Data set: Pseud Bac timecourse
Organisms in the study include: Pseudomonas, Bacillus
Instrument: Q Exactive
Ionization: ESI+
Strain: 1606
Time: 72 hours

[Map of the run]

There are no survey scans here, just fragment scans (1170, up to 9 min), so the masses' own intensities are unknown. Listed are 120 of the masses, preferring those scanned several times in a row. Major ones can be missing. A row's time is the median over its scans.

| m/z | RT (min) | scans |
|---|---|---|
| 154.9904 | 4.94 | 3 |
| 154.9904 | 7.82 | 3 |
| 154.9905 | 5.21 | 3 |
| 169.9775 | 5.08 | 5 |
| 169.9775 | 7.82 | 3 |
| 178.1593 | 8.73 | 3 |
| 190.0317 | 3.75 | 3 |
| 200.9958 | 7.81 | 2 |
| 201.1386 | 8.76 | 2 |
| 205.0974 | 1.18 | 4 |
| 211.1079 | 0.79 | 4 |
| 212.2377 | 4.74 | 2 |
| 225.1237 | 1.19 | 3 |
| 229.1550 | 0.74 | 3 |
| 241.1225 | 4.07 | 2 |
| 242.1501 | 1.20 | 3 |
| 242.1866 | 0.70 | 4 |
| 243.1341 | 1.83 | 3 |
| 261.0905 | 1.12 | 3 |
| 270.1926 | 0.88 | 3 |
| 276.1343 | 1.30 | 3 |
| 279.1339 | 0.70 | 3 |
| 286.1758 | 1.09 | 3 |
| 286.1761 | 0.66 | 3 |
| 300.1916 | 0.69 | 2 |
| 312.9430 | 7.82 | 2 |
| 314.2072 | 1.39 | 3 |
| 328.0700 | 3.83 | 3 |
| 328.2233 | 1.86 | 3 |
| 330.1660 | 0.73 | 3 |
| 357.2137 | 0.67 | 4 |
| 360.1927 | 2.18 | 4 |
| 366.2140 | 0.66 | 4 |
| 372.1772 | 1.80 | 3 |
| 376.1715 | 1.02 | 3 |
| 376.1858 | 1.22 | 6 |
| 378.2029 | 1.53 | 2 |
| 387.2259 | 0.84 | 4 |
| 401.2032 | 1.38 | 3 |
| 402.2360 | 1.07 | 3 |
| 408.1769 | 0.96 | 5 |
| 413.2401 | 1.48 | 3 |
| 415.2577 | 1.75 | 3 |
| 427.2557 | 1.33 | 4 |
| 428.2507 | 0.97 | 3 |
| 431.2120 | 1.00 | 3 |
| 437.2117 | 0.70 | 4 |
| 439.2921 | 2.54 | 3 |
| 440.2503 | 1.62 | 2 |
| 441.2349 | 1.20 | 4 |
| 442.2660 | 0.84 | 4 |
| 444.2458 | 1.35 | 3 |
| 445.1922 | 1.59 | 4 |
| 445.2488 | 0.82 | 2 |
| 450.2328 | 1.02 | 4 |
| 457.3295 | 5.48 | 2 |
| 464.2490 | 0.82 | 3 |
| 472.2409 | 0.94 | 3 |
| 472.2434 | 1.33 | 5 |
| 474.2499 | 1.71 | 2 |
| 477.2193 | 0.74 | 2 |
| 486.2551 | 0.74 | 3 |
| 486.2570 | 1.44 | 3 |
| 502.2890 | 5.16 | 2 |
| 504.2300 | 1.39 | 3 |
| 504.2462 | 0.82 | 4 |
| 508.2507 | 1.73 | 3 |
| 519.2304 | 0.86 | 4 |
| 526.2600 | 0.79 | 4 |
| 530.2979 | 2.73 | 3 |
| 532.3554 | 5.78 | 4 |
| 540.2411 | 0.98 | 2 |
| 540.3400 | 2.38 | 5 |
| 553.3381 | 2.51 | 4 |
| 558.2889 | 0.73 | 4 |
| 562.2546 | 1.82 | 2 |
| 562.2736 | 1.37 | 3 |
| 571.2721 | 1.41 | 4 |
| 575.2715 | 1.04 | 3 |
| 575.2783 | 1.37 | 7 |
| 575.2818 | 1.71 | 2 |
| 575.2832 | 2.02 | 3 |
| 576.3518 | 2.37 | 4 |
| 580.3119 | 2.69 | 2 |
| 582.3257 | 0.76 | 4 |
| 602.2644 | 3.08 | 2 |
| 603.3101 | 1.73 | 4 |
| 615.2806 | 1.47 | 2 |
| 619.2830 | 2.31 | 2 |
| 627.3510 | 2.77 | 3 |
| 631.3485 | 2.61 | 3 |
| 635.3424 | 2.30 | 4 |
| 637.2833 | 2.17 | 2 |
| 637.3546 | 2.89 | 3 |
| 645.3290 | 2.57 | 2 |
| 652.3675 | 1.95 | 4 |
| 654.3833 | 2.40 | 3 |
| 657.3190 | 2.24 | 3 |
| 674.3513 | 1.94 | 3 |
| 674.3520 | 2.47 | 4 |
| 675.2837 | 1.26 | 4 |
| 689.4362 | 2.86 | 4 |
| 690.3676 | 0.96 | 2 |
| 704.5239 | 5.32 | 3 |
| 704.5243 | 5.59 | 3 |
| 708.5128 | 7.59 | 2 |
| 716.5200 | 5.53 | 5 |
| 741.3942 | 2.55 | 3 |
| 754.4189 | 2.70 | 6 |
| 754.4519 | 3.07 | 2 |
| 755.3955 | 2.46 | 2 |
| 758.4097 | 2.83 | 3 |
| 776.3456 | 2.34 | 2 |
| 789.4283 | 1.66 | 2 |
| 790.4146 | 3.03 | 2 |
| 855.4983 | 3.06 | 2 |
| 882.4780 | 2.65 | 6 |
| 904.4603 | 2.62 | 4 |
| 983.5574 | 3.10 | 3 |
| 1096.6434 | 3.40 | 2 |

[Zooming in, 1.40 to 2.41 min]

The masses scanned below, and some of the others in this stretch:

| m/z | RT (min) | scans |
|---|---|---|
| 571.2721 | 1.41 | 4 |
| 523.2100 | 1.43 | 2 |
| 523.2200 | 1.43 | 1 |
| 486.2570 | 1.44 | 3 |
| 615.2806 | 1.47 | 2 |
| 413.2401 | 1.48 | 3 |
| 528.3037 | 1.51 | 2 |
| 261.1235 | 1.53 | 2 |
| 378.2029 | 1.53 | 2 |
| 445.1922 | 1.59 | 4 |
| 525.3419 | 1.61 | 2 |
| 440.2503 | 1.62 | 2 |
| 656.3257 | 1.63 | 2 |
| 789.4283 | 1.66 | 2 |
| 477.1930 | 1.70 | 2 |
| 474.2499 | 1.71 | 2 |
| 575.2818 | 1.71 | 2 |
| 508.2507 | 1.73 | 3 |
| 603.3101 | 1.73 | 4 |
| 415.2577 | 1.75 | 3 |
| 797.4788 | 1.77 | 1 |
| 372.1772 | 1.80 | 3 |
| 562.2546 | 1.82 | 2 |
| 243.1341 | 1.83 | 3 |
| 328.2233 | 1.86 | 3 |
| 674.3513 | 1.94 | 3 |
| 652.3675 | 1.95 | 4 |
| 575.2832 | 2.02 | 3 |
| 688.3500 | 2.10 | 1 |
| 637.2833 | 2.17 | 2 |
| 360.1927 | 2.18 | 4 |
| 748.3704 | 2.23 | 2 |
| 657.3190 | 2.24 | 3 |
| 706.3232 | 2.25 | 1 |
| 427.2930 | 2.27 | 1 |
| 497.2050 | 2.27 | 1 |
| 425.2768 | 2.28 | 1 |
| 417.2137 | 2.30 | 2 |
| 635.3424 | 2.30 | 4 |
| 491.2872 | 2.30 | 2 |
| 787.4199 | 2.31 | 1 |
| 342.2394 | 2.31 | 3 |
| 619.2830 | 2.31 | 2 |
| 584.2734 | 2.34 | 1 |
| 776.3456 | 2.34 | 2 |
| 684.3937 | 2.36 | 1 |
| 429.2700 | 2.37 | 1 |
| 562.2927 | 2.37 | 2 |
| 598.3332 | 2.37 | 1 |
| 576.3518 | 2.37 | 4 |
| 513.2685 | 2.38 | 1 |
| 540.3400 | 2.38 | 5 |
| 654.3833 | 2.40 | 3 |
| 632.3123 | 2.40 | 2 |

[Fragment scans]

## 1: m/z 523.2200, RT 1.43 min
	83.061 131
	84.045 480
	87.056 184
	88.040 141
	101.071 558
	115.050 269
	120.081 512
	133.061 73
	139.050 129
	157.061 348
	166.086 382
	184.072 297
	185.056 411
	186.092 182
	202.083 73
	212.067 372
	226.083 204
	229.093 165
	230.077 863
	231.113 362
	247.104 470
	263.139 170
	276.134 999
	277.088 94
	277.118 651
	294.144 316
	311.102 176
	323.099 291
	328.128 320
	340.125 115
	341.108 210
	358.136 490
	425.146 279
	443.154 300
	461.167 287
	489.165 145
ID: Low-mass fragments fit 139.050 C6H7N2O2+, 120.081 C8H10N+, 115.050 C4H7N2O2+, 101.071 C4H9N2O+, 88.040 C3H6NO2+, 87.056 C3H7N2O+, 84.045 C4H6NO+, 83.061 C4H7N2+. Possible markers: 120.081 (phenylalanine immonium), 84.045 (glutamate or glutamine fragment). No formula scored well. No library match.

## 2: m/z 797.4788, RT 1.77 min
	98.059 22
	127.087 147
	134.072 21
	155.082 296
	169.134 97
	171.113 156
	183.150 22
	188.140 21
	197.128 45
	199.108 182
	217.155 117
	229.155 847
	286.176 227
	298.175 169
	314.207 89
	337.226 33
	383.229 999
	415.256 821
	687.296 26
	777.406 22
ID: Low-mass fragments fit 169.134 C9H17N2O+, 155.082 C7H11N2O2+, 127.087 C6H11N2O+. No formula scored well. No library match.

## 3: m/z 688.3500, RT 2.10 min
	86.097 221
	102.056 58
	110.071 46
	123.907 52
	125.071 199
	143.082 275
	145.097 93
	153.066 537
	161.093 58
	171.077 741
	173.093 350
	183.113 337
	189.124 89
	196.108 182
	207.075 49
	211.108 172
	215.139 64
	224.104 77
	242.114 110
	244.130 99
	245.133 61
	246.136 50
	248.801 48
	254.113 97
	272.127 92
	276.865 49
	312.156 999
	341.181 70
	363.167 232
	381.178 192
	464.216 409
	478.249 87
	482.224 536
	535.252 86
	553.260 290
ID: Low-mass fragments fit 171.077 C7H11N2O3+, 145.097 C6H13N2O2+, 143.082 C6H11N2O2+, 125.071 C6H9N2O+, 102.056 C4H8NO2+, 86.097 C5H12N+. Possible markers: 86.097 (leucine or isoleucine immonium). No formula scored well. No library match.

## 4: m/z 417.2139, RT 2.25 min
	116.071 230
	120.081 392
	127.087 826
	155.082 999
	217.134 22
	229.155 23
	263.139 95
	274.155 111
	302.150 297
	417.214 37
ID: Likely formula C21H28N4O5 ([M+H]+, ion C21H29N4O5+). Class: Polypeptides.
Candidates for C21H28N4O5 [M+H]+, with the chance of each:
NCC(=O)N1CCCC1C(=O)NC(Cc1ccccc1)C(=O)N1CCCC1C(=O)O (in silico), p=0.21
none of these, p=0.79
Peak assignments:
116.071: C5H10NO2+
120.081: C8H10N+
127.087: C6H11N2O+
155.082: C7H11N2O2+
263.139: C14H19N2O3+
274.155: C15H20N3O2+
302.150: C16H20N3O3+
417.214: precursor

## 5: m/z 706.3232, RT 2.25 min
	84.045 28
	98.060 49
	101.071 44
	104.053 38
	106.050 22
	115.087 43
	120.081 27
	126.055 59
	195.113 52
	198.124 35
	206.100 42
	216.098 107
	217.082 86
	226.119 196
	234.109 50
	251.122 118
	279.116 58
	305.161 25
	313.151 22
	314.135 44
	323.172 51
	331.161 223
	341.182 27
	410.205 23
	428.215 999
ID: Likely formula C32H47N7O9S ([M+H]+, ion C32H48N7O9S+).
Candidates for C32H47N7O9S [M+H]+, with the chance of each:
CSCCC(N)C(=O)NC(Cc1ccccc1)C(=O)N1CCCC1C(=O)N1CCCC1C(=O)NC(CCC(N)=O)C(=O)NC(CO)C(=O)O (in silico), p=0.19
none of these, p=0.81
Peak assignments:
98.060: C5H8NO+
101.071: C4H9N2O+
115.087: C5H11N2O+
126.055: C6H8NO2+
195.113: C10H15N2O2+
216.098: C8H14N3O4+
226.119: C10H16N3O3+
251.122: C13H19N2OS+
331.161: C13H23N4O6+
428.215: C18H30N5O7+

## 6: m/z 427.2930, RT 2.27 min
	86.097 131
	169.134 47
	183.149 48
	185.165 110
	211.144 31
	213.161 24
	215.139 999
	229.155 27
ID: Likely formula C21H38N4O5 ([M+H]+, ion C21H39N4O5+). Class: Polypeptides.
Peak assignments:
86.097: C5H12N+
169.134: C9H17N2O+
183.149: C10H19N2O+
185.165: C10H21N2O+
215.139: C10H19N2O3+

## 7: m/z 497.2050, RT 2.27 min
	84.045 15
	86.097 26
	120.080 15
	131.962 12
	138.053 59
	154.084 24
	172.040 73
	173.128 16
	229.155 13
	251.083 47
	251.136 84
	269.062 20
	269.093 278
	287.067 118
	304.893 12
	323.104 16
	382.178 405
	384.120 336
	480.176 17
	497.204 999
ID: Likely formula C20H34N4O7S ([M+Na]+, ion C20H34N4NaO7S+).
Candidates for C20H34N4O7S [M+Na]+, with the chance of each:
CCC(C)C(NC(=O)C1CCCN1C(=O)C(CCSC)NC(=O)C(N)CC(=O)O)C(=O)O (in silico), p=0.08
CSCCC(NC(=O)C(N)CC(=O)O)C(=O)N1CCCC1C(=O)NC(CC(C)C)C(=O)O (in silico), p=0.06
none of these, p=0.86
Peak assignments:
86.097: C5H12N+
138.053: C5H9NNaO2+
154.084: C6H13NNaO2+
251.136: C11H20N2NaO3+
323.104: C13H20N2NaO4S+
382.178: C16H29N3NaO4S+
384.120: C14H23N3NaO6S+
480.176: C20H31N3NaO7S+
497.204: precursor

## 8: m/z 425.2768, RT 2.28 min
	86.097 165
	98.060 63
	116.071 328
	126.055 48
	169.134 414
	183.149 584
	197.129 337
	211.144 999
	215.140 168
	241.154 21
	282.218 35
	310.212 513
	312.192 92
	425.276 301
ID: Likely formula C21H36N4O5 ([M+H]+, ion C21H37N4O5+).
Candidates for C21H36N4O5 [M+H]+, with the chance of each:
CC(C)CC(N)C(=O)N1CCCC1C(=O)NC(C(=O)N1CCCC1C(=O)O)C(C)C (in silico), p=0.14
CCC(C)C(N)C(=O)N1CCCC1C(=O)NC(C(=O)N1CCCC1C(=O)O)C(C)C (in silico), p=0.04
none of these, p=0.82
Peak assignments:
86.097: C5H12N+
98.060: C5H8NO+
116.071: C5H10NO2+
126.055: C6H8NO2+
169.134: C9H17N2O+
183.149: C10H19N2O+
197.129: C10H17N2O2+
211.144: C11H19N2O2+
215.140: C10H19N2O3+
310.212: C16H28N3O3+
312.192: C15H26N3O4+
425.276: precursor

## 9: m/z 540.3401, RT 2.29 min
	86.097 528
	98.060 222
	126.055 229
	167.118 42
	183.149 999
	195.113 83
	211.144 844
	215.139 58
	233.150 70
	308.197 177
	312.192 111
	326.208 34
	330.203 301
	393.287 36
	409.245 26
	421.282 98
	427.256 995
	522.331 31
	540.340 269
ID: Likely formula C26H45N5O7 ([M+H]+, ion C26H46N5O7+). Class: Polypeptides.
Candidates for C26H45N5O7 [M+H]+, with the chance of each:
CCC(C)C(N)C(=O)N1CCCC1C(=O)N1CCCC1C(=O)NC(CC(C)C)C(=O)NC(C(=O)O)C(C)O, p=0.46
CCC(C)C(N)C(=O)N1CCCC1C(=O)N1CCCC1C(=O)NC(C(=O)NC(C(=O)O)C(C)O)C(C)CC (in silico), p=0.04
CC(C)CC(N)C(=O)N1CCCC1C(=O)N1CCCC1C(=O)NC(CC(C)C)C(=O)NC(C(=O)O)C(C)O (in silico), p=0.03
none of these, p=0.47
Peak assignments:
86.097: C5H12N+
98.060: C5H8NO+
126.055: C6H8NO2+
167.118: C9H15N2O+
183.149: C10H19N2O+
195.113: C10H15N2O2+
211.144: C11H19N2O2+
215.139: C10H19N2O3+
233.150: C10H21N2O4+
308.197: C16H26N3O3+
312.192: C15H26N3O4+
330.203: C15H28N3O5+
421.282: C22H37N4O4+
427.256: C20H35N4O6+
540.340: precursor

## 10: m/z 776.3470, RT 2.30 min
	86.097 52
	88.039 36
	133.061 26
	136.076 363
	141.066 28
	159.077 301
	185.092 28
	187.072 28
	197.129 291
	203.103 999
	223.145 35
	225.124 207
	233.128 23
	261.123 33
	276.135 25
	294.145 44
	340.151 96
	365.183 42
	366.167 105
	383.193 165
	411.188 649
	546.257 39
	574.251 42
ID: Likely formula C35H49N7O13 ([M+H]+, ion C35H50N7O13+).
Peak assignments:
86.097: C5H12N+
136.076: C8H10NO+
159.077: C6H11N2O3+
197.129: C10H17N2O2+
203.103: C8H15N2O4+
225.124: C11H17N2O3+
365.183: C17H25N4O5+

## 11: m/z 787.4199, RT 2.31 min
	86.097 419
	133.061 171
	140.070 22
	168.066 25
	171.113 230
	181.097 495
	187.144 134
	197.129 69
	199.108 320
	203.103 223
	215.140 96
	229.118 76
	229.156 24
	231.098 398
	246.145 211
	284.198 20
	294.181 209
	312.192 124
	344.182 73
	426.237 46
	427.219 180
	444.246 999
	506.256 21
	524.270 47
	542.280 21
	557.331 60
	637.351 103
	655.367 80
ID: Likely formula C34H58N8O13 ([M+H]+, ion C34H59N8O13+).
Peak assignments:
86.097: C5H12N+
133.061: C4H9N2O3+
171.113: C8H15N2O2+
181.097: C9H13N2O2+
187.144: C9H19N2O2+
197.129: C10H17N2O2+
199.108: C9H15N2O3+
203.103: C8H15N2O4+
215.140: C10H19N2O3+
229.118: C10H17N2O4+
294.181: C15H24N3O3+
637.351: C25H49N8O11+
655.367: C30H51N6O10+

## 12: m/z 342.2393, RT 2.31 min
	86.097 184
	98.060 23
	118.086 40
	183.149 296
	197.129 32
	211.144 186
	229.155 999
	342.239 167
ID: Putatively diprotin A (C17H31N3O4, [M+H]+): CCC(C)C(N)C(=O)N1CCCC1C(=O)NC(C(=O)O)C(C)CC Isomers are not excluded. Compound class: Organic acids and derivatives > Carboxylic acids and derivatives.
Peak assignments:
86.097: C5H12N+
98.060: C5H8NO+
183.149: C10H19N2O+
211.144: C11H19N2O2+
229.155: C11H21N2O3+
342.239: precursor

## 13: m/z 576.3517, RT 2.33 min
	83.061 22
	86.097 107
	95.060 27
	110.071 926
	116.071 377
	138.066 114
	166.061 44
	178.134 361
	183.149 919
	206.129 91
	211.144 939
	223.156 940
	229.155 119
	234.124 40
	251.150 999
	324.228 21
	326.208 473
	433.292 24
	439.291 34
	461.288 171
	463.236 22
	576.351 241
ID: Likely formula C28H45N7O6 ([M+H]+, ion C28H46N7O6+). Class: Polypeptides.
Peak assignments:
86.097: C5H12N+
110.071: C5H8N3+
116.071: C5H10NO2+
138.066: C6H8N3O+
166.061: C7H8N3O2+
178.134: C10H16N3+
183.149: C10H19N2O+
206.129: C11H16N3O+
211.144: C11H19N2O2+
223.156: C11H19N4O+
229.155: C11H21N2O3+
251.150: C12H19N4O2+
461.288: C23H37N6O4+
576.351: precursor

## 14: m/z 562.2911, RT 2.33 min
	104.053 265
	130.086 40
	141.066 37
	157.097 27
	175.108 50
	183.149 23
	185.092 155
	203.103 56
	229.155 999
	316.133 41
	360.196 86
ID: Likely formula C24H43N5O8S ([M+H]+, ion C24H44N5O8S+).
Peak assignments:
104.053: C4H10NS+
130.086: C6H12NO2+
175.108: C7H15N2O3+
185.092: C8H13N2O3+
203.103: C8H15N2O4+
229.155: C11H21N2O3+
316.133: C13H22N3O4S+
360.196: C16H30N3O4S+

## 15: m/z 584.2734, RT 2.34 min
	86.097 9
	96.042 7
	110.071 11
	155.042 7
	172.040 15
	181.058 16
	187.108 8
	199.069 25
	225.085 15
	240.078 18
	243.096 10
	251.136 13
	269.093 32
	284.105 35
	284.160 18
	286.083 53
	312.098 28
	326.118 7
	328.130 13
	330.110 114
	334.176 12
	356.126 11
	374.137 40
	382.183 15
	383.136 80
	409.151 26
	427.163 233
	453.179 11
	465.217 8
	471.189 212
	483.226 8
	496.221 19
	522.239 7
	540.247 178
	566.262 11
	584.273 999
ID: Comes out with scan 14, and together they fit one molecule, C24H43N5O8S, as [M+H]+ there and [M+Na]+ here. That would make the ion C24H43N5NaO8S+.
Peak assignments:
110.071: C5H8N3+
181.058: C6H10N2NaO3+
199.069: C6H12N2NaO4+
225.085: C8H14N2NaO4+
251.136: C11H20N2NaO3+
284.160: C13H22N3O4+
330.110: C11H21N3NaO5S+
356.126: C13H23N3NaO5S+
383.136: C14H24N4NaO5S+
409.151: C16H26N4NaO5S+
427.163: C16H28N4NaO6S+
453.179: C18H30N4NaO6S+
566.262: C24H41N5NaO7S+
584.273: precursor

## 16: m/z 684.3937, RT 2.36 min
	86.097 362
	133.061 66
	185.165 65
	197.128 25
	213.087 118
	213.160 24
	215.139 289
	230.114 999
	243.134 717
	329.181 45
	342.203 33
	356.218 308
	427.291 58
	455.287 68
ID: Likely formula C31H53N7O10 ([M+H]+, ion C31H54N7O10+). Class: Carboxylic acids and derivatives.
Peak assignments:
86.097: C5H12N+
133.061: C4H9N2O3+
185.165: C10H21N2O+
213.087: C9H13N2O4+
215.139: C10H19N2O3+
230.114: C9H16N3O4+
243.134: C11H19N2O4+

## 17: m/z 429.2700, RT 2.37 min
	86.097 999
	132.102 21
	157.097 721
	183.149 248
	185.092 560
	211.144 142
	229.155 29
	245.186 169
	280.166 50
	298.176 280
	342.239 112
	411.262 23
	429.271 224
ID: Low-mass fragments fit 157.097 C7H13N2O2+, 86.097 C5H12N+. Possible markers: 86.097 (leucine or isoleucine immonium). Formula candidates: C20H37N4O6+ 0.29. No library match. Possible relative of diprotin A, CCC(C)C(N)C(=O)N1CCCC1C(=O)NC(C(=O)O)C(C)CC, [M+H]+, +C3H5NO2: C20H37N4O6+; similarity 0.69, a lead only.

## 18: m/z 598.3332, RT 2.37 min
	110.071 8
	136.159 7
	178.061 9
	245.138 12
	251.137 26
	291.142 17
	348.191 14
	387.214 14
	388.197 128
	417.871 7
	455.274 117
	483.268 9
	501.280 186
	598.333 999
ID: Comes out with scan 13, and together they fit one molecule, C28H45N7O6, as [M+H]+ there and [M+Na]+ here. The ion is then C28H45N7NaO6+.
Peak assignments:
110.071: C5H8N3+
178.061: C8H8N3O2+
251.137: C11H20N2NaO3+
455.274: C22H36N6NaO3+
483.268: C23H36N6NaO4+
501.280: C23H38N6NaO5+
598.333: precursor

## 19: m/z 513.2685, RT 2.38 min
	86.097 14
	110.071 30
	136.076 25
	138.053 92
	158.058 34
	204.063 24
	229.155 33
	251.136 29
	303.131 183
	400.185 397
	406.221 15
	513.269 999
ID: Likely formula C25H38N4O6 ([M+Na]+, ion C25H38N4NaO6+). Class: Carboxylic acids and derivatives.
Candidates for C25H38N4O6 [M+Na]+, with the chance of each:
tyrosyl-l-valyl-l-prolyl-l-leucine, CC(C)CC(NC(=O)C1CCCN1C(=O)C(NC(=O)C(N)Cc1ccc(O)cc1)C(C)C)C(=O)O, p=0.20
CCC(C)C(NC(=O)C1CCCN1C(=O)C(NC(=O)C(N)Cc1ccc(O)cc1)C(C)C)C(=O)O (in silico), p=0.03
none of these, p=0.77
Peak assignments:
110.071: C5H8N3+
136.076: C8H10NO+
138.053: C5H9NNaO2+
158.058: C8H9NNaO+
204.063: C9H11NNaO3+
229.155: C11H21N2O3+
400.185: C19H27N3NaO5+
513.269: precursor

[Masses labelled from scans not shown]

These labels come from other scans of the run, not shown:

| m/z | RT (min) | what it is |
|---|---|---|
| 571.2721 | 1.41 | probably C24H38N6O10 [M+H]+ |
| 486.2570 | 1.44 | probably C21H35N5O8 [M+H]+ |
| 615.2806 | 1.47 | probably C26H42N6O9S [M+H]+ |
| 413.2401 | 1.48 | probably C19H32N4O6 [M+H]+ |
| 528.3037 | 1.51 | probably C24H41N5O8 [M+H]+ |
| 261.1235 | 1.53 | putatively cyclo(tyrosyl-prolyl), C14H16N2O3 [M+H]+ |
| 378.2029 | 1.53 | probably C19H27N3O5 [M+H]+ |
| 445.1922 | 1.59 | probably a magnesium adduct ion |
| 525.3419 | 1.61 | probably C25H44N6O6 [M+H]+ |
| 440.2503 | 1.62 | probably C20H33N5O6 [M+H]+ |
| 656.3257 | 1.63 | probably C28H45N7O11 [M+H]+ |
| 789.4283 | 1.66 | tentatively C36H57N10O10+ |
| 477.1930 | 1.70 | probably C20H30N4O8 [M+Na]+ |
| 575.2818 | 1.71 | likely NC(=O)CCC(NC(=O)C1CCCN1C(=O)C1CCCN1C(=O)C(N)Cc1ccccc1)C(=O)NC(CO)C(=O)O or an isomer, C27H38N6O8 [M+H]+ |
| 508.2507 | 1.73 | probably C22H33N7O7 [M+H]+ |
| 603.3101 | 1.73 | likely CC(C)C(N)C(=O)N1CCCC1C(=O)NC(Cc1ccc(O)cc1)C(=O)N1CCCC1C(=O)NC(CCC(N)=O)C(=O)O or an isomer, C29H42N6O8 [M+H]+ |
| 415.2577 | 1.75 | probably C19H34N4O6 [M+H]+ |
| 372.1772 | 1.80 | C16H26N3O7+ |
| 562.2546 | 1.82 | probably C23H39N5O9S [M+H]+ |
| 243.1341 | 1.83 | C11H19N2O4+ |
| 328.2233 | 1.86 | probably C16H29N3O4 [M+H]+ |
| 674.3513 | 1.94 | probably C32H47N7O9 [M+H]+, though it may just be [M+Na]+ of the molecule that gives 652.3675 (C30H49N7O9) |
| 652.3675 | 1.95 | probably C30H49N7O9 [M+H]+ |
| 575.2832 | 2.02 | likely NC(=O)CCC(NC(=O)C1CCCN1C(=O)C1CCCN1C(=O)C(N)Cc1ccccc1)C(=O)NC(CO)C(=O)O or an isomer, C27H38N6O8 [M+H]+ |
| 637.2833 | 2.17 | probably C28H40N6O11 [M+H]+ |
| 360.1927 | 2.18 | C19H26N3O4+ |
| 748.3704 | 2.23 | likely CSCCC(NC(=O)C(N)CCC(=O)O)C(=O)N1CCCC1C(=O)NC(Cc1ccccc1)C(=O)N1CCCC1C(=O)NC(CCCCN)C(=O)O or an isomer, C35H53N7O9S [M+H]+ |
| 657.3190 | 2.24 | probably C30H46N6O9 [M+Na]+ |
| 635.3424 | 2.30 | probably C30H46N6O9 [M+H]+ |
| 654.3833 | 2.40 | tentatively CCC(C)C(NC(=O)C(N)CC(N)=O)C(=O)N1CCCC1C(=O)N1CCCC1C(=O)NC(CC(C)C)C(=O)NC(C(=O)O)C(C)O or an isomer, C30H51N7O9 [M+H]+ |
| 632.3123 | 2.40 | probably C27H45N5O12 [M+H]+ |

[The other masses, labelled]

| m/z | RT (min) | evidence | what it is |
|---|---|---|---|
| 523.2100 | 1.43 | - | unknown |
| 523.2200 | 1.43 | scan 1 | unknown |
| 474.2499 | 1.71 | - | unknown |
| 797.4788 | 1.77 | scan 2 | unknown |
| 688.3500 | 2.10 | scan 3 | unknown |
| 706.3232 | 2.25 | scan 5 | probably C32H47N7O9S [M+H]+ |
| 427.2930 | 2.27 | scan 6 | probably C21H38N4O5 [M+H]+ |
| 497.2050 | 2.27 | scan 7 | probably C20H34N4O7S [M+Na]+ |
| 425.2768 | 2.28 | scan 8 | probably C21H36N4O5 [M+H]+ |
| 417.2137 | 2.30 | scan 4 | probably C21H28N4O5 [M+H]+ |
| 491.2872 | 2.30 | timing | probably [M+H]+ of the molecule that gives 513.2685 (C25H38N4O6) |
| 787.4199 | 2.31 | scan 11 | probably C34H58N8O13 [M+H]+ |
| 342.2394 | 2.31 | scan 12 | putatively diprotin A or an isomer, C17H31N3O4 [M+H]+ |
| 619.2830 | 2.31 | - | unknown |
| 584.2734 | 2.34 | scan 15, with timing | probably [M+Na]+ of the molecule that gives 562.2927 (C24H43N5O8S) |
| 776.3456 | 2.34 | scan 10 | probably C35H49N7O13 [M+H]+ |
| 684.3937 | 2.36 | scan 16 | probably C31H53N7O10 [M+H]+ |
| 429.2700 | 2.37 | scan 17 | unknown |
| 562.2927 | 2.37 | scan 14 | probably C24H43N5O8S [M+H]+ |
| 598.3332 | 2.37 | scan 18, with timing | probably [M+Na]+ of the molecule that gives 576.3518 (C28H45N7O6) |
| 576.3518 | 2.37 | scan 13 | probably C28H45N7O6 [M+H]+ |
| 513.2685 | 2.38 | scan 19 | probably C25H38N4O6 [M+Na]+ |
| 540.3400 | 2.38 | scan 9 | probably C26H45N5O7 [M+H]+ |

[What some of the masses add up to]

- At 2.37 min, 2 masses probably come from one molecule, C24H43N5O8S: 562.2927 [M+H]+ and 584.2734 [M+Na]+.
- At 2.37 min, 2 masses probably come from one molecule, C28H45N7O6: 576.3518 [M+H]+ and 598.3332 [M+Na]+.
- At 2.38 min, 2 masses probably come from one molecule, C25H38N4O6: 513.2685 [M+Na]+ and 491.2872 [M+H]+.